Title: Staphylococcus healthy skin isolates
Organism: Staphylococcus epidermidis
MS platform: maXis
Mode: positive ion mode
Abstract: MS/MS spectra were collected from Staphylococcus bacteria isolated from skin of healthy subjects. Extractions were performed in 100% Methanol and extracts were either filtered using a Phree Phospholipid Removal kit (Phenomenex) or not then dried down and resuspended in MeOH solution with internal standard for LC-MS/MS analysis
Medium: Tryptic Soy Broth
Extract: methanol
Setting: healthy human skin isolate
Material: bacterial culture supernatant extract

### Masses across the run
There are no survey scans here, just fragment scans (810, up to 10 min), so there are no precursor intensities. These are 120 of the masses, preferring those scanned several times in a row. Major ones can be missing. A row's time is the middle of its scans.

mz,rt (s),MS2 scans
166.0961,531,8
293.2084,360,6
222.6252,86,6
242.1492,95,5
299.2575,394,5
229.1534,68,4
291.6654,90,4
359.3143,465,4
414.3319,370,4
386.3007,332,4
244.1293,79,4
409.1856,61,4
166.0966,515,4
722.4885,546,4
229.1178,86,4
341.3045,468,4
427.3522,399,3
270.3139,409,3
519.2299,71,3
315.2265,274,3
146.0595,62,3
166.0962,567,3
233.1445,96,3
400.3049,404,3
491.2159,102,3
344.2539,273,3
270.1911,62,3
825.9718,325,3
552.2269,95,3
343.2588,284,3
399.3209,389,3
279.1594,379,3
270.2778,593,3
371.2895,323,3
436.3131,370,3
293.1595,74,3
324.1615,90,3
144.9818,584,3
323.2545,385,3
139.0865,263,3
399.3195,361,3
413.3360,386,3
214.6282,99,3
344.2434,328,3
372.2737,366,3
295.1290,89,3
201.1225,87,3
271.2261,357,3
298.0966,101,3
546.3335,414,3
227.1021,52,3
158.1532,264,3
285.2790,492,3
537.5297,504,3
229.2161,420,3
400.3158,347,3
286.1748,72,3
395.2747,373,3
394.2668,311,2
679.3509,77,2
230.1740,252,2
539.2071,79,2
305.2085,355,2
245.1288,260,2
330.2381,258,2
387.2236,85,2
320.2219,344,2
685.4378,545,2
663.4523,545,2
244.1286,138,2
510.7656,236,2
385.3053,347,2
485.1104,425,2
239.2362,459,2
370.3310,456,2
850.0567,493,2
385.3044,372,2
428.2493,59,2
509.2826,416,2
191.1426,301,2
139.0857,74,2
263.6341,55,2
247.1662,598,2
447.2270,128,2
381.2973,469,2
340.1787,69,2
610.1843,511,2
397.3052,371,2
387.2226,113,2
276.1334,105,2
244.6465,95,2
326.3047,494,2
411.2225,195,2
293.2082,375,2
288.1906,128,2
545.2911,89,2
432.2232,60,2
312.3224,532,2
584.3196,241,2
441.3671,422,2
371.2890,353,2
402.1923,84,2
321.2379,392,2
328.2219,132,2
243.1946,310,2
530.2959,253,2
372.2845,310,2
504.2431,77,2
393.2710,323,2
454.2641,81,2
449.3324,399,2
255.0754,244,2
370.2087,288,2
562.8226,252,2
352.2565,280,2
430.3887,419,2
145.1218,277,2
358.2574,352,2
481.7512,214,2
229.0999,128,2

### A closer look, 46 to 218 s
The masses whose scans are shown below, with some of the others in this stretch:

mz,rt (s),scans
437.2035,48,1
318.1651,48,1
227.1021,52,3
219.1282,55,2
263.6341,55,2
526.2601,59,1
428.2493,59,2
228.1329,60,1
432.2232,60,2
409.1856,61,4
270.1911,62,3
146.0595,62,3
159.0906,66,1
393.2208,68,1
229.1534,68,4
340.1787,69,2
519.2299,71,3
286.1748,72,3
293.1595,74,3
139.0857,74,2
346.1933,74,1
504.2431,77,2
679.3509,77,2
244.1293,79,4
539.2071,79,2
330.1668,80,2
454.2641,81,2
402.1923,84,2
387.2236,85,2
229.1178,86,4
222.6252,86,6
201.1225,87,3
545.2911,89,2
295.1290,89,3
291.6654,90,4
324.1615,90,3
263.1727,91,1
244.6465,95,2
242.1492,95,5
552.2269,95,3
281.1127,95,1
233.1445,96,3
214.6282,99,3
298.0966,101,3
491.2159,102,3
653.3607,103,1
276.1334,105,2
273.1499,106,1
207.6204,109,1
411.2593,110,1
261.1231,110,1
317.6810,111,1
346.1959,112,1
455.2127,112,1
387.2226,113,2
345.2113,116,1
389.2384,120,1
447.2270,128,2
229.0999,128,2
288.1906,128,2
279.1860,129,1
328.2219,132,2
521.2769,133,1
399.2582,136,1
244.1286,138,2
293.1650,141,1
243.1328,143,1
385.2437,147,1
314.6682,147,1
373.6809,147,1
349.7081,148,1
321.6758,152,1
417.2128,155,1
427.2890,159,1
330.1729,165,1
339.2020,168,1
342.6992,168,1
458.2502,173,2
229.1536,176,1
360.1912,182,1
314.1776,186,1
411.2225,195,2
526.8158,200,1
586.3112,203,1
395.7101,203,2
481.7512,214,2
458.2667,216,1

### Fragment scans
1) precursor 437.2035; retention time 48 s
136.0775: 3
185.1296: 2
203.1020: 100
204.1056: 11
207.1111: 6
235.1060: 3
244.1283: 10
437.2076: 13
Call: Ion C20H29N4O7+, likely [M+H]+ of C20H28N4O7; structure open. Estimated probability 0.92. Class: Polypeptides.
Candidates for C20H28N4O7 [M+H]+, with the chance of each:
CC(N)C(=O)NC(Cc1ccc(O)cc1)C(=O)N1CCCC1C(=O)NC(CO)C(=O)O (in silico) (0.21)
none of these (0.79)
Fragment ions:
203.1020 C8H15N2O4+
207.1111 C11H15N2O2+
244.1283 C10H18N3O4+
437.2076 precursor

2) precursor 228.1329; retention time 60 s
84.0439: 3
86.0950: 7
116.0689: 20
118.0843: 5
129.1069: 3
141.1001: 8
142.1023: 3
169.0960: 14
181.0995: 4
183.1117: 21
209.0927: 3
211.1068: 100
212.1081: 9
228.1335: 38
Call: The ion is C10H18N3O3+. Estimated probability 0.99. Class: Carboxylic acids and derivatives.
Candidates for C10H17N3O3 [M+H]+, with the chance of each:
CC(C)CC1NC(=O)C(CC(N)=O)NC1=O (0.17)
Cordycedipeptide A, CCC(C)C1NC(=O)C(CC(N)=O)NC1=O (0.15)
none of these (0.68)
Fragment ions:
86.0950 C5H12N+
116.0689 C5H10NO2+
118.0843 C5H12NO2+
141.1001 C7H13N2O+
169.0960 C8H13N2O2+
183.1117 C9H15N2O2+
211.1068 C10H15N2O3+
228.1335 precursor

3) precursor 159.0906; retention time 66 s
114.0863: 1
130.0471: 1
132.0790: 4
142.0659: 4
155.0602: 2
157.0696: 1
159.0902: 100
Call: Ion C10H11N2+, likely [M+H]+ of C10H10N2; structure open. Estimated probability 0.95.
Candidates for C10H10N2 [M+H]+, with the chance of each:
1,5-Naphthalenediamine, Nc1cccc2c(N)cccc12 (0.47)
3H-3-benzazepin-4-amine, NC1=Cc2ccccc2C=CN1 (0.09)
7-methyl-4-methylidene-3H-quinazoline, C=C1NC=Nc2cc(C)ccc21 (0.06)
none of these (0.38)
Fragment ions:
132.0790 C9H10N+
142.0659 C10H8N+
159.0902 precursor

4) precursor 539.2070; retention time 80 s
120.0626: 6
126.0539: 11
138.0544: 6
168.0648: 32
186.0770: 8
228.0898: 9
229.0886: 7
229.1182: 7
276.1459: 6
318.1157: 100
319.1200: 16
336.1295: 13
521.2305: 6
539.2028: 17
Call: Ion C21H35N2O14+, likely [M+H]+ of C21H34N2O14; structure open. Estimated probability 0.89. Class: Organooxygen compounds. This scan alone may not settle the call.
Candidates for C21H34N2O14 [M+H]+, with the chance of each:
CC(=O)NC1C(O)OC(CO)C(OC2OC(COC(C)=O)C(O)C(OC(C)C(=O)O)C2NC(C)=O)C1O (in silico) (0.05)
(DAG)(NAM)-None, CC(=O)NC1C(OC2C(CO)OC(O)C(NC(C)=O)C2OC(C)C(=O)O)OC(COC(C)=O)C(O)C1O (0.03)
(NAG)(DAM)-None, CC(=O)NC1C(OC2C(COC(C)=O)OC(O)C(NC(C)=O)C2OC(C)C(=O)O)OC(CO)C(O)C1O (0.03)
none of these (0.89)
Fragment ions:
126.0539 C6H8NO2+
138.0544 C7H8NO2+
168.0648 C8H10NO3+
186.0770 C8H12NO4+
229.1182 C10H17N2O4+
276.1459 C12H22NO6+
318.1157 C13H20NO8+
336.1295 C13H22NO9+
539.2028 precursor

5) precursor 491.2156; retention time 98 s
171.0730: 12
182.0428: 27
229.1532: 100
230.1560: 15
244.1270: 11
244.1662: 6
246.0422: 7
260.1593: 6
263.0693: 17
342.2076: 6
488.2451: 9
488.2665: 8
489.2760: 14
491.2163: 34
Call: Ion C20H35N4O8S+, likely [M+H]+ of C20H34N4O8S; structure open. Estimated probability 0.92. Class: Polypeptides.
Candidates for C20H34N4O8S [M+H]+, with the chance of each:
CC(C)CC(NC(=O)C1CCCN1C(=O)C(CC(=O)O)NC(=O)C(N)CCS(C)=O)C(=O)O (in silico) (0.06)
CCC(C)C(NC(=O)C1CCCN1C(=O)C(CCS(C)=O)NC(=O)C(N)CC(=O)O)C(=O)O (in silico) (0.05)
none of these (0.89)
Fragment ions:
229.1532 C11H21N2O3+
244.1270 C10H18N3O4+
244.1662 C11H22N3O3+
260.1593 C11H22N3O4+

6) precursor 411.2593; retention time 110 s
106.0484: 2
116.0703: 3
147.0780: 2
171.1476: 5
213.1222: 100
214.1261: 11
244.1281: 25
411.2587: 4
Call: [M+H]+ of C20H34N4O5; probably CC(C)C(N)C(=O)NC(C(=O)N1CCCC1C(=O)N1CCCC1C(=O)O)C(C)C or a near isomer. Estimated probability 0.73. Class: Polypeptides.
Fragment ions:
171.1476 C9H19N2O+
213.1222 C10H17N2O3+
244.1281 C10H18N3O4+
411.2587 precursor

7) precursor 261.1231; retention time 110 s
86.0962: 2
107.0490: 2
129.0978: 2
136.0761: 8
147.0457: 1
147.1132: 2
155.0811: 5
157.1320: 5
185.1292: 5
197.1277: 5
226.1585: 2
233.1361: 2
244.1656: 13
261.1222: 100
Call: The ion is C14H17N2O3+. This scan alone may not settle the call.

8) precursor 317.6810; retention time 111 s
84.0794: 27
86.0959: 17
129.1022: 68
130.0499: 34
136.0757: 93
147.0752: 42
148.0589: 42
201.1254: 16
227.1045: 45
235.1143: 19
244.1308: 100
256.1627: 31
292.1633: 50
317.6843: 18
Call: By mass alone: 86.0959 C5H12N+, 84.0794 C5H10N+. Possible markers: 86.0959 (leucine or isoleucine immonium), 84.0794 (lysine or pipecolate immonium).

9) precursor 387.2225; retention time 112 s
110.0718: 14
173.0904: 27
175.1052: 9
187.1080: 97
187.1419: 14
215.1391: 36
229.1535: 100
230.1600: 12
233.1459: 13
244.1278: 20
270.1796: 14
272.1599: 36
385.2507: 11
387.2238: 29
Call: Ion C17H31N4O6+, likely [M+H]+ of C17H30N4O6; structure open. Estimated probability 0.84.
Fragment ions:
110.0718 C5H8N3+
173.0904 C7H13N2O3+
187.1080 C8H15N2O3+
187.1419 C9H19N2O2+
215.1391 C10H19N2O3+
229.1535 C11H21N2O3+
244.1278 C10H18N3O4+
270.1796 C13H24N3O3+
272.1599 C12H22N3O4+
387.2238 precursor

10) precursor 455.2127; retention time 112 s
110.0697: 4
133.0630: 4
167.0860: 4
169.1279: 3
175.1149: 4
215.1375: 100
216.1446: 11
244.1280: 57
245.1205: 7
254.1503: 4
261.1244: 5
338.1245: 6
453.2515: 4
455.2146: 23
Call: Ion C20H31N4O8+, likely [M+H]+ of C20H30N4O8; structure open. This scan alone may not settle the call. Estimated probability 0.86.
Candidates for C20H30N4O8 [M+H]+, with the chance of each:
CC(C)C(NC(=O)C1CCCN1C(=O)C(CCC(=O)O)NC(=O)C1CCC(=O)N1)C(=O)O (in silico) (0.13)
none of these (0.87)
Fragment ions:
167.0860 C13H11+
215.1375 C10H19N2O3+
244.1280 C10H18N3O4+
338.1245 C16H20NO7+
455.2146 precursor

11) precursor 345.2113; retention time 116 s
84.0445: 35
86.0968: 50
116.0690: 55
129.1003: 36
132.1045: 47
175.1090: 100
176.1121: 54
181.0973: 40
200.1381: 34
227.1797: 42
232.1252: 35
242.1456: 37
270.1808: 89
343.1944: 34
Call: Losses from the precursor: C2H5NO2 to 270.1808. By mass alone: 116.0690 C5H10NO2+, 86.0968 C5H12N+. Possible markers: 86.0968 (leucine or isoleucine immonium).

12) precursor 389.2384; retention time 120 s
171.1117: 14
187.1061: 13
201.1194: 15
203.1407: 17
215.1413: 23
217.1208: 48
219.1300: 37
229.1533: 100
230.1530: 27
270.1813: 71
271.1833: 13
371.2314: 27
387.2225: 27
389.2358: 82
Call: Ion C17H33N4O6+, likely [M+H]+ of C17H32N4O6; structure open. Estimated probability 0.94.
Candidates for C17H32N4O6 [M+H]+, with the chance of each:
CC(N)C(=O)NC(C(=O)NC(C(=O)NC(C(=O)O)C(C)O)C(C)C)C(C)C (0.06)
CC(C)CC(N)C(=O)NCC(=O)NC(C(=O)NC(C(=O)O)C(C)O)C(C)C (in silico) (0.04)
none of these (0.90)
Fragment ions:
171.1117 C8H15N2O2+
187.1061 C8H15N2O3+
215.1413 C15H19O+
217.1208 C14H17O2+
229.1533 C11H21N2O3+
230.1530 C15H20NO+
270.1813 C13H24N3O3+
371.2314 C17H31N4O5+
389.2358 precursor

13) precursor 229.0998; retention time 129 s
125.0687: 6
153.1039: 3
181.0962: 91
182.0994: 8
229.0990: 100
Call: Tentatively cyclo(methionylpropyl), CSCCC1NC(=O)C2CCCN2C1=O or a related isomer (C10H16N2O2S, [M+H]+). Estimated probability 0.59.
Fragment ions:
181.0962 C9H13N2O2+
229.0990 precursor

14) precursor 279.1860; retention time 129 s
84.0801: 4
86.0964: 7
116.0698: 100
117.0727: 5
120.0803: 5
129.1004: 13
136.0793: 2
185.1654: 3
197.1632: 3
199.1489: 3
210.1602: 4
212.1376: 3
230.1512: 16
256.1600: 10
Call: By mass alone: 116.0698 C5H10NO2+, 86.0964 C5H12N+.

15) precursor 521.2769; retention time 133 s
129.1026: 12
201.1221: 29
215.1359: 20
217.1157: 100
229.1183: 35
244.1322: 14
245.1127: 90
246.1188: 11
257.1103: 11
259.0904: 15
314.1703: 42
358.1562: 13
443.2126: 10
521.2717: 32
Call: No confident match or formula.

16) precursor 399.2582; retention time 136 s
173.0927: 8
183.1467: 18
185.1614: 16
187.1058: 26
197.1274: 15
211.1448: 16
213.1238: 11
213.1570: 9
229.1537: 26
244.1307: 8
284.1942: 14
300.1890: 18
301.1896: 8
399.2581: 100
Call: Ion C19H35N4O5+, likely [M+H]+ of C19H34N4O5; structure open. Estimated probability 0.86. Class: Polypeptides. This scan alone may not settle the call.
Fragment ions:
173.0927 C7H13N2O3+
187.1058 C8H15N2O3+
197.1274 C10H17N2O2+
211.1448 C11H19N2O2+
213.1238 C10H17N2O3+
213.1570 C11H21N2O2+
229.1537 C11H21N2O3+
244.1307 C10H18N3O4+
284.1942 C14H26N3O3+
300.1890 C14H26N3O4+
399.2581 precursor

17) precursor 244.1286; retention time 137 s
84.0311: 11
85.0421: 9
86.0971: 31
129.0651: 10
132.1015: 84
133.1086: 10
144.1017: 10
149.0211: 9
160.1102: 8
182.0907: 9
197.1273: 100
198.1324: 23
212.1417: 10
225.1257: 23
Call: The ion is C10H18N3O4+.

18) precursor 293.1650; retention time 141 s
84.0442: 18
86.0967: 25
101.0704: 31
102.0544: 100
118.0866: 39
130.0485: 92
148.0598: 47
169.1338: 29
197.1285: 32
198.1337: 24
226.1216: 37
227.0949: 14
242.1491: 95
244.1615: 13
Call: By mass alone: 118.0866 C5H12NO2+, 102.0544 C4H8NO2+, 101.0704 C4H9N2O+, 86.0967 C5H12N+. Possible markers: 86.0967 (leucine or isoleucine immonium).

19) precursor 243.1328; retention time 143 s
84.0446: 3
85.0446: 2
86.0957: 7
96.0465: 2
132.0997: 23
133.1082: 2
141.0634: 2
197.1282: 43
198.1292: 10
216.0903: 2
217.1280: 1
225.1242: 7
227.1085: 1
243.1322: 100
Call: Ion C11H19N2O4+, likely [M+H]+ of C11H18N2O4; structure open. Estimated probability 0.91. Class: Carboxylic acids and derivatives. This scan alone may not settle the call.
Candidates for C11H18N2O4 [M+H]+, with the chance of each:
Pyroglutamylleucine, CC(C)CC(NC(=O)C1CCC(=O)N1)C(=O)O (0.29)
PyroglutamylIsoleucine, CCC(C)C(NC(=O)C1CCC(=O)N1)C(=O)O (0.12)
2-[(5-oxopyrrolidine-2-carbonyl)amino]hexanoic acid, CCCCC(NC(=O)C1CCC(=O)N1)C(=O)O (0.06)
none of these (0.53)
Fragment ions:
84.0446 C4H6NO+
86.0957 C5H12N+
197.1282 C10H17N2O2+
225.1242 C11H17N2O3+
243.1322 precursor

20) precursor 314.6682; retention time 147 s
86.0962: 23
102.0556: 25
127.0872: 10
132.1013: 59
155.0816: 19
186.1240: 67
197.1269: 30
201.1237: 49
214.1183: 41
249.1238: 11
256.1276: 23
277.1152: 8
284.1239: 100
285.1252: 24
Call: By mass alone: 102.0556 C4H8NO2+, 86.0962 C5H12N+. Possible markers: 86.0962 (leucine or isoleucine immonium).

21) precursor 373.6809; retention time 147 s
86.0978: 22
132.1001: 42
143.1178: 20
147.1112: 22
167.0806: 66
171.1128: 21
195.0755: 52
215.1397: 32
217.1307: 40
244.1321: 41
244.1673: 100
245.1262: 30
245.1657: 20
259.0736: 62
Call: By mass alone: 147.1112 C6H15N2O2+, 86.0978 C5H12N+. Possible markers: 86.0978 (leucine or isoleucine immonium).

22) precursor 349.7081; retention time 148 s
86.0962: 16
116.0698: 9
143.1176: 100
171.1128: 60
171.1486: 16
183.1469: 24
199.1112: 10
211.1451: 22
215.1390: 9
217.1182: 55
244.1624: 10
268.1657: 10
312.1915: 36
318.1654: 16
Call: By mass alone: 116.0698 C5H10NO2+, 86.0962 C5H12N+. Possible markers: 86.0962 (leucine or isoleucine immonium).

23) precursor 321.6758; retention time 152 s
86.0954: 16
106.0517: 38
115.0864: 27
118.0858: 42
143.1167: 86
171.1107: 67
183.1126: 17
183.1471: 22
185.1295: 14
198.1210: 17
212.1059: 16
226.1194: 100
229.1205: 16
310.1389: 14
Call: By mass alone: 118.0858 C5H12NO2+, 115.0864 C5H11N2O+, 86.0954 C5H12N+. Possible markers: 86.0954 (leucine or isoleucine immonium).

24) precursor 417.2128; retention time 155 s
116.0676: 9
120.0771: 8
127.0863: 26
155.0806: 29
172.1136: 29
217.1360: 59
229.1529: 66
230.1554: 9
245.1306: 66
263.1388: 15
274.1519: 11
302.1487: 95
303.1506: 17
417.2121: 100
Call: Ion C21H29N4O5+, likely [M+H]+ of C21H28N4O5; structure open. Estimated probability 0.77.
Candidates for C21H28N4O5 [M+H]+, with the chance of each:
NCC(=O)N1CCCC1C(=O)NC(Cc1ccccc1)C(=O)N1CCCC1C(=O)O (in silico) (0.12)
none of these (0.88)
Fragment ions:
120.0771 C3H10N3O2+
127.0863 C6H11N2O+
155.0806 C7H11N2O2+
172.1136 C12H14N+
229.1529 C11H21N2O3+
263.1388 C14H19N2O3+
302.1487 C16H20N3O3+
417.2121 precursor

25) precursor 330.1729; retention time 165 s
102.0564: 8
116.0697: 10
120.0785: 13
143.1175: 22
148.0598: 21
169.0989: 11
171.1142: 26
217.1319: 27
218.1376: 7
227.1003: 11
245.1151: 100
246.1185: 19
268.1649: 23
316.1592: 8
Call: By mass alone: 116.0697 C5H10NO2+, 102.0564 C4H8NO2+.

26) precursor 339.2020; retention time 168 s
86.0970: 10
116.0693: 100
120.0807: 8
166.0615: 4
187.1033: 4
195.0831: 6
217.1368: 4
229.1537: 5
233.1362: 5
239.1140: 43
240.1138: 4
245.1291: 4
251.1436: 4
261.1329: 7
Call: Tentative composition C16H27N4O4+. Estimated probability 0.77.
Fragment ions:
86.0970 C5H12N+
120.0807 C8H10N+
166.0615 C7H8N3O2+
229.1537 C11H21N2O3+
239.1140 C10H15N4O3+
240.1138 C14H14N3O+
261.1329 C13H17N4O2+

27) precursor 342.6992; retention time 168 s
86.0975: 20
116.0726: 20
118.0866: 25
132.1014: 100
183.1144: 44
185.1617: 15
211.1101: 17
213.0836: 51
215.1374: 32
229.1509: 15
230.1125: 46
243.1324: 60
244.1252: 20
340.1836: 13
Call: By mass alone: 118.0866 C5H12NO2+, 86.0975 C5H12N+. Possible markers: 86.0975 (leucine or isoleucine immonium).

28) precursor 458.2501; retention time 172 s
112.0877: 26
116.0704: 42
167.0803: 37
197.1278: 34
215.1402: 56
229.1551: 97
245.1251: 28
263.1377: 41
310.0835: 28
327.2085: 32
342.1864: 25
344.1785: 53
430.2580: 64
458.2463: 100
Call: Losses from the precursor: CO to 430.2580. By mass alone: 116.0704 C5H10NO2+.

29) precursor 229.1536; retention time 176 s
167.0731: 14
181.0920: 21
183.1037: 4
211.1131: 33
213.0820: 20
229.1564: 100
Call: Tentative composition C11H21N2O3+. Another ion of the same compound would help confirm this.

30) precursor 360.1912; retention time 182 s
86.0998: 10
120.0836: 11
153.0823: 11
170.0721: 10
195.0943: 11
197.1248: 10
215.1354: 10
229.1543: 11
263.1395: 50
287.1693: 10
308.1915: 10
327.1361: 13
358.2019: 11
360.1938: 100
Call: No confident match or formula.

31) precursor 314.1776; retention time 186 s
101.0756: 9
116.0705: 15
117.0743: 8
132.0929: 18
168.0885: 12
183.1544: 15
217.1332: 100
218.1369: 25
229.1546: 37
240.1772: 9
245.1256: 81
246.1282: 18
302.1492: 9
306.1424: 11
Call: By mass alone: 116.0705 C5H10NO2+.

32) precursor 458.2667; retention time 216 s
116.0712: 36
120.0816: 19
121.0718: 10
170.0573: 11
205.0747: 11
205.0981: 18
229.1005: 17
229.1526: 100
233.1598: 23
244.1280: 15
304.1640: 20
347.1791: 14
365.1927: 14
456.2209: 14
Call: By mass alone: 116.0712 C5H10NO2+.

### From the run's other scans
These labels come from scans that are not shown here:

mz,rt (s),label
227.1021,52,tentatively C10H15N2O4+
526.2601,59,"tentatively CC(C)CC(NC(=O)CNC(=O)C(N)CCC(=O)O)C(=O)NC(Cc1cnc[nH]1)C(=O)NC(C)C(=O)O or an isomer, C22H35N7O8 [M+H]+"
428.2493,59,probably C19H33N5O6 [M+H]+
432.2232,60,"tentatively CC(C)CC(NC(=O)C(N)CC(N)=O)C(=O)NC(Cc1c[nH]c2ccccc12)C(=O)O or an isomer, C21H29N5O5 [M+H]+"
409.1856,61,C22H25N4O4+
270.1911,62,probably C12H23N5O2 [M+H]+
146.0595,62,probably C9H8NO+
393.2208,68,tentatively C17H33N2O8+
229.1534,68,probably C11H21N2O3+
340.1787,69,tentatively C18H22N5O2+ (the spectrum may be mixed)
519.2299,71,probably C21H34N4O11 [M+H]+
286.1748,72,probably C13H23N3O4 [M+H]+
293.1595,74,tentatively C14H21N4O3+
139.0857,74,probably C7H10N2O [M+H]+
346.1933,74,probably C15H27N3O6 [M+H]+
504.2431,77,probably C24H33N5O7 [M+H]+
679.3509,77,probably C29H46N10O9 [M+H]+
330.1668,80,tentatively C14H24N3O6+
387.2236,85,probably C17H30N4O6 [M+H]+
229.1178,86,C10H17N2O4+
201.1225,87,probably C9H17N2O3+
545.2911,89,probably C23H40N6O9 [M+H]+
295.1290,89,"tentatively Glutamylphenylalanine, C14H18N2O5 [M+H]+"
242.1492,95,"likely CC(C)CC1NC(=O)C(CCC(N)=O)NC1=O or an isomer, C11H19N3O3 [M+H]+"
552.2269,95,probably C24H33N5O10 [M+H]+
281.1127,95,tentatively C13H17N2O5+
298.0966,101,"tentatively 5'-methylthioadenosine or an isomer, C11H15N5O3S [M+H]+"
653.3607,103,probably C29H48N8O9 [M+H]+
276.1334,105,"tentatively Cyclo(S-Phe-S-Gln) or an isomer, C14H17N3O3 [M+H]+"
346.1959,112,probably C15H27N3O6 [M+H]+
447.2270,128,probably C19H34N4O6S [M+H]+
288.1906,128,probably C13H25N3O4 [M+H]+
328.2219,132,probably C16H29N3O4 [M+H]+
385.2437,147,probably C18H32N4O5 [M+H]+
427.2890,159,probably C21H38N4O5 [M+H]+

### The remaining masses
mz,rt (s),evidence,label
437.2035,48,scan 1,probably C20H28N4O7 [M+H]+
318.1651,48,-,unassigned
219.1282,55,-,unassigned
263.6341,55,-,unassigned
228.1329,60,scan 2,C10H18N3O3+
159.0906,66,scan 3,probably C10H10N2 [M+H]+
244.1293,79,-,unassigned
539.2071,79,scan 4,probably C21H34N2O14 [M+H]+
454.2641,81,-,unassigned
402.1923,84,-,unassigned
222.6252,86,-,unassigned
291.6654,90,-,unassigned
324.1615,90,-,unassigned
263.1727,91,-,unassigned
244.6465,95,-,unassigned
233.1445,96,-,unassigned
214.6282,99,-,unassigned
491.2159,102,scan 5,probably C20H34N4O8S [M+H]+
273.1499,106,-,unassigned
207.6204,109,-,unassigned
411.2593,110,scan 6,"likely CC(C)C(N)C(=O)NC(C(=O)N1CCCC1C(=O)N1CCCC1C(=O)O)C(C)C or an isomer, C20H34N4O5 [M+H]+"
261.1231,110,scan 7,probably C14H17N2O3+
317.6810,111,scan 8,unassigned
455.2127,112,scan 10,probably C20H30N4O8 [M+H]+
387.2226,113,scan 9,probably C17H30N4O6 [M+H]+
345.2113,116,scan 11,unassigned
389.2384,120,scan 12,probably C17H32N4O6 [M+H]+
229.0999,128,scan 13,"tentatively cyclo(methionylpropyl) or an isomer, C10H16N2O2S [M+H]+"
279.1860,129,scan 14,unassigned
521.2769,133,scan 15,unassigned
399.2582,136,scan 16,probably C19H34N4O5 [M+H]+
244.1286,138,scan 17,probably C10H18N3O4+
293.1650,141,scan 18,unassigned
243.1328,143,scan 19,probably C11H18N2O4 [M+H]+
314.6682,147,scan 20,unassigned
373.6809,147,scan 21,unassigned
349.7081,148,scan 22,unassigned
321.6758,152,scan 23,unassigned
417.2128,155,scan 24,probably C21H28N4O5 [M+H]+
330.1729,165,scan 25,unassigned
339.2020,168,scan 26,tentatively C16H27N4O4+
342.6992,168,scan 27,unassigned
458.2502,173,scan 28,unassigned
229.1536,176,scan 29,tentatively C11H21N2O3+
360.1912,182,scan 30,unassigned
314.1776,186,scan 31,unassigned
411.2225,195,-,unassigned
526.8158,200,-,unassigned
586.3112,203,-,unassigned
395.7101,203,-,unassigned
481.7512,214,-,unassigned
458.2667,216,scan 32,unassigned